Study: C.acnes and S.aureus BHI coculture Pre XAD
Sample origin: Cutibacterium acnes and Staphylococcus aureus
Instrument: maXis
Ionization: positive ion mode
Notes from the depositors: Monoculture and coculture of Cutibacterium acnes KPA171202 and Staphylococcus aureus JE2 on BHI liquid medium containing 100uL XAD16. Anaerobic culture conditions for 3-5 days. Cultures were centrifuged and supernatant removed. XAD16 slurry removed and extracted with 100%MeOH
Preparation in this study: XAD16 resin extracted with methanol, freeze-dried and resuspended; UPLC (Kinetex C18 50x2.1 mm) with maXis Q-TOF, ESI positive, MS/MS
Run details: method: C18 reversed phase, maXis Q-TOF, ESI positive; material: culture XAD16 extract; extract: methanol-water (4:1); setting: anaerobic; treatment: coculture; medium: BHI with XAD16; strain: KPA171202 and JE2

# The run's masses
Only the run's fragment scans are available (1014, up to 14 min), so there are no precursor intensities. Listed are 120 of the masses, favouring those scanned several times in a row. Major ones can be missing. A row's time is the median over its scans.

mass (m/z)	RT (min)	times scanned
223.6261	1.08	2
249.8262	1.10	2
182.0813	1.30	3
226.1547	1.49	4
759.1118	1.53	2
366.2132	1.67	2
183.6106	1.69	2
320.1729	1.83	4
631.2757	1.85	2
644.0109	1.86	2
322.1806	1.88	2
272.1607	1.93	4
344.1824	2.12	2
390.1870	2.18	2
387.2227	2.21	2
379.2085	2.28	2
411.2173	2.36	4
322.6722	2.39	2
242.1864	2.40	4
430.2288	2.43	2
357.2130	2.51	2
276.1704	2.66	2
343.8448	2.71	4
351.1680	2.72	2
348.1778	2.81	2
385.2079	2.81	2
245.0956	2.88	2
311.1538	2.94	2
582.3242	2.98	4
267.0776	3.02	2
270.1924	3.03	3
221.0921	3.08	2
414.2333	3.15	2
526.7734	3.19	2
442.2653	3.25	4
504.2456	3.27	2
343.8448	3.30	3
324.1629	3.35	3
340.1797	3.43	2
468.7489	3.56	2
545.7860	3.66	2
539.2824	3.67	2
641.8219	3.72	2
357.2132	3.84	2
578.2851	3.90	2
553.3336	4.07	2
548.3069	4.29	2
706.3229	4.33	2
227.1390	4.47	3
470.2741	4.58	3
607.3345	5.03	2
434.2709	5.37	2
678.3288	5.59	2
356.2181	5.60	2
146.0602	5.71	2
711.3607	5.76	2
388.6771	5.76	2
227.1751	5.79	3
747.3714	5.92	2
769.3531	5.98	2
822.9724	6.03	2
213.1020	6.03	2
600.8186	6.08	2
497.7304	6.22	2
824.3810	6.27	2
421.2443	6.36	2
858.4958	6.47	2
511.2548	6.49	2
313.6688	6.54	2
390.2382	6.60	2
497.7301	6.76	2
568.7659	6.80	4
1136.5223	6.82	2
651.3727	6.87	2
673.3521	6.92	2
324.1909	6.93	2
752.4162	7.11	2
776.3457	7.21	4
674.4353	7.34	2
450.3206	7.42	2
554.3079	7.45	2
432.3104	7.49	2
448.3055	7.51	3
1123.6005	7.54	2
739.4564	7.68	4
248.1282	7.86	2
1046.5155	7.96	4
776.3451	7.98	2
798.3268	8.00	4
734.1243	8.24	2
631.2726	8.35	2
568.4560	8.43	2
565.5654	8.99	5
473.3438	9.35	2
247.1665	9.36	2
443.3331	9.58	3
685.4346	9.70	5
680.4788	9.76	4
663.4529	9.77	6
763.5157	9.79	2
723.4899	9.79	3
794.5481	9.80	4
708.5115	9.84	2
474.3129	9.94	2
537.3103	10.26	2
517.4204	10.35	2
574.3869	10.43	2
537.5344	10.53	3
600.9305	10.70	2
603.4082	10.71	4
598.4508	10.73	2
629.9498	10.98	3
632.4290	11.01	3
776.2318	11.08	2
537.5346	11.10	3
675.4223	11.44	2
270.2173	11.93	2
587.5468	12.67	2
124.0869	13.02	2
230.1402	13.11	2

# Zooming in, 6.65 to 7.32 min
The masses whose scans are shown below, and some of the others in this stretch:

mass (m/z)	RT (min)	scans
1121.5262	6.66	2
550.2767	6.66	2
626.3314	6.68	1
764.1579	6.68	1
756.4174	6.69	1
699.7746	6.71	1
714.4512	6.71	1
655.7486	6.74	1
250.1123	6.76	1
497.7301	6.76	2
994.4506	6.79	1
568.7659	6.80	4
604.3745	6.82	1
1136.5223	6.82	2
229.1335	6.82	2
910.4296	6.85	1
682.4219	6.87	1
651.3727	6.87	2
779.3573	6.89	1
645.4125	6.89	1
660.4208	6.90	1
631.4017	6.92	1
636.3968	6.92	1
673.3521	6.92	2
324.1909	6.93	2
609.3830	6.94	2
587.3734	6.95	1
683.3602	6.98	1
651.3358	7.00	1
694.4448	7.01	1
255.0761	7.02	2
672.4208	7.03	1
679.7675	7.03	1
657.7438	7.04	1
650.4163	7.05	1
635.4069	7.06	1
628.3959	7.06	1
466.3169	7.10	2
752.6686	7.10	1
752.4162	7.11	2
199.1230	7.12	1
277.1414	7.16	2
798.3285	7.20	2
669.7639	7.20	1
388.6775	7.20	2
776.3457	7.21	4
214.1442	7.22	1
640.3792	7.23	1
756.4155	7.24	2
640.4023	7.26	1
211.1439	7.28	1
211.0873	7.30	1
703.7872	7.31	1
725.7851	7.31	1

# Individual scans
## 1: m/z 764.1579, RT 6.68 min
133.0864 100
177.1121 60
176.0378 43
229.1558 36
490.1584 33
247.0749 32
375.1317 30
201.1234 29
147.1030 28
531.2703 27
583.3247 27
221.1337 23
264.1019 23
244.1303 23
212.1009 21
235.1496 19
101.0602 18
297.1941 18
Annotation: Small ions: 133.0864 C6H13O3+, 101.0602 C5H9O2+.

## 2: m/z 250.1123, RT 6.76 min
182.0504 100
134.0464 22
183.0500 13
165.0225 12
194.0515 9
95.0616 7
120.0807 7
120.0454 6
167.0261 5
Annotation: C11H16N5S+; most likely C11H15N5S as [M+H]+. No structure assigned. Class: Imidazopyrimidines.
Fragment ions:
- m/z 120.0807 C8H10N+
- m/z 134.0464 C5H4N5+
- m/z 165.0225 C6H5N4S+ (C5H11N lost)
- m/z 182.0504 C6H8N5S+ (C5H8 lost)
Ranked candidates for C11H15N5S [M+H]+:
- N-(3-methylbut-2-enyl)-2-methylsulfanyl-7H-purin-6-amine, CSc1nc(NCC=C(C)C)c2[nH]cnc2n1, p=34%
- something else, p=66%

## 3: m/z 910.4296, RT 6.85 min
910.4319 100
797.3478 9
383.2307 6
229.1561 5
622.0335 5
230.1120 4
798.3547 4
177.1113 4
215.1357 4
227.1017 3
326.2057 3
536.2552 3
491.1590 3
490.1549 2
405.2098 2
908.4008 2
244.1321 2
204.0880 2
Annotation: No confident match or formula.

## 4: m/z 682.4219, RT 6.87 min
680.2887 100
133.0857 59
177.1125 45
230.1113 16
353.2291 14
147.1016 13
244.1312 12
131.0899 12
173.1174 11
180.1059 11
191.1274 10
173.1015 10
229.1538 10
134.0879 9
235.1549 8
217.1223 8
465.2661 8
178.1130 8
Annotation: Best ion formula, uncertain: C29H64NO16+. This spectrum alone may not be enough to confirm it.

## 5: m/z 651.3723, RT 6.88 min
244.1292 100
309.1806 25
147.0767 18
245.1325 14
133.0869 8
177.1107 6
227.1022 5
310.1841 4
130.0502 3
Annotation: Composition C31H51N6O9+; not identified further.
Fragment ions:
- m/z 147.0767 C5H11N2O3+
- m/z 227.1022 C10H15N2O4+
- m/z 244.1292 C10H18N3O4+

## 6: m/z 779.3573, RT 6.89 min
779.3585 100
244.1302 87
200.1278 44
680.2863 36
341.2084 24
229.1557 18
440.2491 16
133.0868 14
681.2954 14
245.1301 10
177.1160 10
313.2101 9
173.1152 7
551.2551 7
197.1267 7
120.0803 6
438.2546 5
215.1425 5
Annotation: Best ion formula, uncertain: C37H52N6NaO11+. Another ion of the same compound would help confirm this.
Fragment ions:
- m/z 120.0803 C8H10N+
- m/z 177.1160 C11H15NO+•
- m/z 197.1267 C8H18N2NaO2+
- m/z 200.1278 C10H18NO3+
- m/z 215.1425 C15H19O+
- m/z 680.2863 C32H43N5NaO10+ (C5H9NO lost)
- m/z 681.2954 C34H46N2NaO11+ (C3H6N4 lost)
- m/z 779.3585 precursor

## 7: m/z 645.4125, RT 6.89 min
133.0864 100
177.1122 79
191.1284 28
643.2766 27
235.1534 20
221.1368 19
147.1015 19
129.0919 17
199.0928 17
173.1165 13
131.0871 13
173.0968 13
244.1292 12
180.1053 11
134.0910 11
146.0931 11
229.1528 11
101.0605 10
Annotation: Small ions: 133.0864 C6H13O3+, 129.0919 C7H13O2+, 101.0605 C5H9O2+.

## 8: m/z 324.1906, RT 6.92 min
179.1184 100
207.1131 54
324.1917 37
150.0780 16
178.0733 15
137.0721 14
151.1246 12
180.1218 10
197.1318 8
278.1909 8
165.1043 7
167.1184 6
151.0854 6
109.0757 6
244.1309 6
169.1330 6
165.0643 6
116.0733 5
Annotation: C16H26N3O4+; most likely C16H25N3O4 as [M+H]+. No structure assigned.
Fragment ions:
- m/z 109.0757 C6H9N2+
- m/z 150.0780 C8H10N2O+•
- m/z 167.1184 C9H15N2O+
- m/z 169.1330 C9H17N2O+
- m/z 178.0733 C9H10N2O2+•
- m/z 179.1184 C10H15N2O+
- m/z 197.1318 C15H17+
- m/z 207.1131 C11H15N2O2+
- m/z 244.1309 C10H18N3O4+ (C6H8 lost)
- m/z 324.1917 precursor

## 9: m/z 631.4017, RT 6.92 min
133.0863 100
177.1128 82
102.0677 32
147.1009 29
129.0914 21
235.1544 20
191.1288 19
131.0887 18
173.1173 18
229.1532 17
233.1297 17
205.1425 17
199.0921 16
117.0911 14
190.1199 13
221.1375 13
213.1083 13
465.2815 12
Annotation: Small ions: 133.0863 C6H13O3+, 129.0914 C7H13O2+.

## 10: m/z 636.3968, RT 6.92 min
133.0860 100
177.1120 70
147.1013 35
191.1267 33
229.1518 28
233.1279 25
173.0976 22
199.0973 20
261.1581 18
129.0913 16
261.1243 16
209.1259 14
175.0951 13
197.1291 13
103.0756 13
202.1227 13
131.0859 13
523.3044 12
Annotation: Small ions: 131.0859 C10H11+.

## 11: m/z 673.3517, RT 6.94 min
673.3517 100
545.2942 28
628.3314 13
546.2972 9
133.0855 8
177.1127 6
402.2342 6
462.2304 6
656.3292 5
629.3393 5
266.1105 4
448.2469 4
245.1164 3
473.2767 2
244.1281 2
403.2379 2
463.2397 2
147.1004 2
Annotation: C31H50N6NaO9+; most likely C31H50N6O9 as [M+Na]+. No structure assigned.
Fragment ions:
- m/z 628.3314 C30H47N5NaO8+ (CH3NO lost)
- m/z 629.3393 C30H48N5NaO8+•
- m/z 656.3292 C31H47N5NaO9+ (NH3 lost)
- m/z 673.3517 precursor

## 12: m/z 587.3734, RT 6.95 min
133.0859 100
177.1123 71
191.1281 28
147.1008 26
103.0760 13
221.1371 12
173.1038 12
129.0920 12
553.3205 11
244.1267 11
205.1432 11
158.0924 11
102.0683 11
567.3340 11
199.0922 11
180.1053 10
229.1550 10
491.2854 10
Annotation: Small ions: 129.0920 C7H13O2+, 103.0760 C5H11O2+.

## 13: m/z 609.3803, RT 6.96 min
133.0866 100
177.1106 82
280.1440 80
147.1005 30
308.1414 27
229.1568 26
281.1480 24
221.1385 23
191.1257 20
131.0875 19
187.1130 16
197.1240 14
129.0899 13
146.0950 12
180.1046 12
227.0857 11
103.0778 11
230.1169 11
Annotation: Small ions: 133.0866 C6H13O3+.

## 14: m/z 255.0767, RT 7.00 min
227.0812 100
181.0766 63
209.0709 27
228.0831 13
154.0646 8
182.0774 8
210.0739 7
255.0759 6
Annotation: Composition C14H11N2O3+; not identified further.
Fragment ions:
- m/z 154.0646 C11H8N+
- m/z 181.0766 C12H9N2+ (C2H2O3 lost)
- m/z 209.0709 C13H9N2O+ (CH2O2 lost)
- m/z 227.0812 C13H11N2O2+ (CO lost)
- m/z 255.0759 precursor

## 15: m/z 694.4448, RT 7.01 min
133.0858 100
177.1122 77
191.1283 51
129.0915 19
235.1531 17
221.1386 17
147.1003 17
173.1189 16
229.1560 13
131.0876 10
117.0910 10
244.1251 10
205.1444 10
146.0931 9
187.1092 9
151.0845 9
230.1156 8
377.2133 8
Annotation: Small ions: 129.0915 C7H13O2+.

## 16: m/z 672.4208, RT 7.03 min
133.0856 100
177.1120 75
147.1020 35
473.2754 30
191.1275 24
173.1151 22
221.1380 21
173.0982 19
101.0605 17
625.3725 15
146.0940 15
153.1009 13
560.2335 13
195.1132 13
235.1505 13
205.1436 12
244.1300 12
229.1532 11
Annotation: Small ions: 147.1020 C7H15O3+, 101.0605 C5H9O2+.

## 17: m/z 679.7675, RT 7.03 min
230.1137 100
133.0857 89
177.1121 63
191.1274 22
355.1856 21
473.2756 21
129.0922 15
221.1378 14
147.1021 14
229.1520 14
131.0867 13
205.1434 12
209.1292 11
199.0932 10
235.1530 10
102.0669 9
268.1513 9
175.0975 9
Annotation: Small ions: 147.1021 C7H15O3+.

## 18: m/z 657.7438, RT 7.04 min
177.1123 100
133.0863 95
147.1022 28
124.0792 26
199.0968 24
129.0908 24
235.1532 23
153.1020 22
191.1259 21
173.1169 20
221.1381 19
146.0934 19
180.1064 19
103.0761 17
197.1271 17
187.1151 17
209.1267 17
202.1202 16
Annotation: Small ions: 147.1022 C7H15O3+, 133.0863 C6H13O3+, 103.0761 C5H11O2+.

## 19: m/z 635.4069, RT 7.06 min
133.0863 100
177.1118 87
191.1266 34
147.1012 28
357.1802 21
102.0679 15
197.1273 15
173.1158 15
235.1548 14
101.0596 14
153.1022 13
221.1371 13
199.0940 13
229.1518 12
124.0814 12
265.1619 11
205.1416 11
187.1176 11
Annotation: Small ions: 133.0863 C6H13O3+.

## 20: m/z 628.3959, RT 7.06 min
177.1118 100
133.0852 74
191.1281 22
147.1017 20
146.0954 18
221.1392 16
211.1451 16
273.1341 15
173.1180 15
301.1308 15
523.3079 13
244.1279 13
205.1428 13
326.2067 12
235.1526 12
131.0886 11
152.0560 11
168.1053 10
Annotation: Small ions: 173.1180 C9H17O3+.

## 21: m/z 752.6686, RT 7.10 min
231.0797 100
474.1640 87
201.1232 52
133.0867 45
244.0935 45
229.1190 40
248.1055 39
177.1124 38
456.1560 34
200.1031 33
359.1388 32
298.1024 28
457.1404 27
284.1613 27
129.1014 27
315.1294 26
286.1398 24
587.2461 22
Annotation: Small ions: 133.0867 C6H13O3+.

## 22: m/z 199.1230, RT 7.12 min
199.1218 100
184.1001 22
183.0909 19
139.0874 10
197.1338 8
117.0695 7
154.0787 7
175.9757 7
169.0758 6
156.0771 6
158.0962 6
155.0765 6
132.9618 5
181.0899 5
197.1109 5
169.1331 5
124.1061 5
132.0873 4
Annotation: C13H15N2+; most likely C13H14N2 as [M+H]+. No structure assigned.

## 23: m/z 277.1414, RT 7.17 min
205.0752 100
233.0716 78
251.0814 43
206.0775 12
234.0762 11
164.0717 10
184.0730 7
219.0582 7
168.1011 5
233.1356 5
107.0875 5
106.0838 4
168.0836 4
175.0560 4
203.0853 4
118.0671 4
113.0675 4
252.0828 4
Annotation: Composition C14H22NaO4+; not identified further. Another ion of the same compound would help confirm this. Some main peaks are unassigned, so the spectrum may be mixed.

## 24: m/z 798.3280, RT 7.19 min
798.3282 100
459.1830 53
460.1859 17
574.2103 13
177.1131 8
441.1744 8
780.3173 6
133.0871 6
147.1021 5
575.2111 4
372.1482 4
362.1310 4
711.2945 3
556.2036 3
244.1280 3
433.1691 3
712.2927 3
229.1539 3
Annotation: C35H49N7NaO13+; most likely C35H49N7O13 as [M+Na]+. No structure assigned. Class: Polypeptides. Another ion of the same compound would help confirm this.
Fragment ions:
- m/z 147.1021 C7H15O3+
- m/z 780.3173 C35H47N7NaO12+ (H2O lost)
- m/z 798.3282 precursor

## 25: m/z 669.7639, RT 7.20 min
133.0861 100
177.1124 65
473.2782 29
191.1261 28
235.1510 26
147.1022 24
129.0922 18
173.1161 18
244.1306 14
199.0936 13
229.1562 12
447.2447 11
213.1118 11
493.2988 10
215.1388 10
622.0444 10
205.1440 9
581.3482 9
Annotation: Small ions: 147.1022 C7H15O3+.

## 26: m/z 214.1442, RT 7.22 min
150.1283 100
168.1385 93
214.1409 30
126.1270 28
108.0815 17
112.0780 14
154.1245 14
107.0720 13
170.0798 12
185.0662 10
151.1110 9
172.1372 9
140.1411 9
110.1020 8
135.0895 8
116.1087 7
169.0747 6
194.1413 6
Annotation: Best ion formula, uncertain: C11H20NO3+. This spectrum alone may not be enough to confirm it.
Fragment ions:
- m/z 108.0815 C7H10N+
- m/z 126.1270 C8H16N+ (C3H4O3 lost)
- m/z 150.1283 C10H16N+ (CH2O2 + H2O lost)
- m/z 151.1110 C10H15O+ (CH5NO2 lost)
- m/z 168.1385 C10H18NO+ (CH2O2 lost)
Ranked candidates for C11H19NO3 [M+H]+:
- 4-methyl-2-[[(Z)-4-oxopent-2-en-2-yl]amino]pentanoic acid, CC(=O)C=C(C)NC(CC(C)C)C(=O)O, p=33%
- 2-acetamido-3-propylhex-2-enoic acid, CCCC(CCC)=C(NC(C)=O)C(=O)O, p=4%
- something else, p=63%

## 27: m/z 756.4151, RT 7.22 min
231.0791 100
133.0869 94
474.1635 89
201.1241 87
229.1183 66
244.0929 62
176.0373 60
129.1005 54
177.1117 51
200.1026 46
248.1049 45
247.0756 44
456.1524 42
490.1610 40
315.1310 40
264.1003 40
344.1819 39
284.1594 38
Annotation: Small ions: 133.0869 C6H13O3+.

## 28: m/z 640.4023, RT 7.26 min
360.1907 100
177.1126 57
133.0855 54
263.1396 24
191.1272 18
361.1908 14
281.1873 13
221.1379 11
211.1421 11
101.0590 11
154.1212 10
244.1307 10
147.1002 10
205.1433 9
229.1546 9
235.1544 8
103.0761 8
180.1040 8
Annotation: Small ions: 103.0761 C5H11O2+.

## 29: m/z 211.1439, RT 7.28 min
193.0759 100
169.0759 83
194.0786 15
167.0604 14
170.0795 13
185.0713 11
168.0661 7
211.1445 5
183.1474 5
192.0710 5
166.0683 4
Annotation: Best ion formula, uncertain: C11H19N2O2+. Some main peaks are unassigned, so the spectrum may be mixed.

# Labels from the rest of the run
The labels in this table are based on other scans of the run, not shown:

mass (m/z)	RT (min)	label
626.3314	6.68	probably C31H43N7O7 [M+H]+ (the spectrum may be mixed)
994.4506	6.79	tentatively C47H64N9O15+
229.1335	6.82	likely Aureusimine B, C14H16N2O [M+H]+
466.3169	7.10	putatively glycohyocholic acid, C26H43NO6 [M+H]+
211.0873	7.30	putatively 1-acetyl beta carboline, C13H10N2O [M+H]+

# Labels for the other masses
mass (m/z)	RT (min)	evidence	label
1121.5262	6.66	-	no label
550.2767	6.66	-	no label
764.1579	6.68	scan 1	no label
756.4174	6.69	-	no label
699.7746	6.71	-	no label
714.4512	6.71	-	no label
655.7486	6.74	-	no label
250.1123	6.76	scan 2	probably C11H15N5S [M+H]+
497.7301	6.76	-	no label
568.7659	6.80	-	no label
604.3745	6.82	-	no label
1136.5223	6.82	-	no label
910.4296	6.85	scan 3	no label
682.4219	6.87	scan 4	tentatively C29H64NO16+
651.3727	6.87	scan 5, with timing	probably [M+H]+ of the molecule that gives 673.3521 (C31H50N6O9)
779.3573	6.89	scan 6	tentatively C37H52N6NaO11+
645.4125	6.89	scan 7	no label
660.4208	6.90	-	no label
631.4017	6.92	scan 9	no label
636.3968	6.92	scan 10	no label
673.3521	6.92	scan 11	probably C31H50N6O9 [M+Na]+
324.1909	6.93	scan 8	probably C16H25N3O4 [M+H]+
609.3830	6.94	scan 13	no label
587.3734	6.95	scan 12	no label
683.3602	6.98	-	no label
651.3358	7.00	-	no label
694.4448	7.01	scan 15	no label
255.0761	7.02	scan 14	C14H11N2O3+
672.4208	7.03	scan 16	no label
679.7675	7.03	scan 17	no label
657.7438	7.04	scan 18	no label
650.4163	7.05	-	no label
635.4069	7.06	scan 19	no label
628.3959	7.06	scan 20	no label
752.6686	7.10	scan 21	no label
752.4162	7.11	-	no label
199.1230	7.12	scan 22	probably C13H14N2 [M+H]+
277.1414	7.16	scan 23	probably C14H22NaO4+ (the spectrum may be mixed)
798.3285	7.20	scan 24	probably C35H49N7O13 [M+Na]+
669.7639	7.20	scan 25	no label
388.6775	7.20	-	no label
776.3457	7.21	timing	probably [M+H]+ of the molecule that gives 798.3285 (C35H49N7O13)
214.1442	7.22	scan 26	tentatively C11H20NO3+
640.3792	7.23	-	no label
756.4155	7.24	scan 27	no label
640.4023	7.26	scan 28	no label
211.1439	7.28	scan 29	tentatively C11H19N2O2+ (the spectrum may be mixed)
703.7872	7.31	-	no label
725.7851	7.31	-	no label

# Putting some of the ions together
- At 6.92 min, 2 masses probably come from one molecule, C31H50N6O9: 673.3521 [M+Na]+ and 651.3727 [M+H]+.
- At 7.20 min, 2 masses probably come from one molecule, C35H49N7O13: 798.3285 [M+Na]+ and 776.3457 [M+H]+.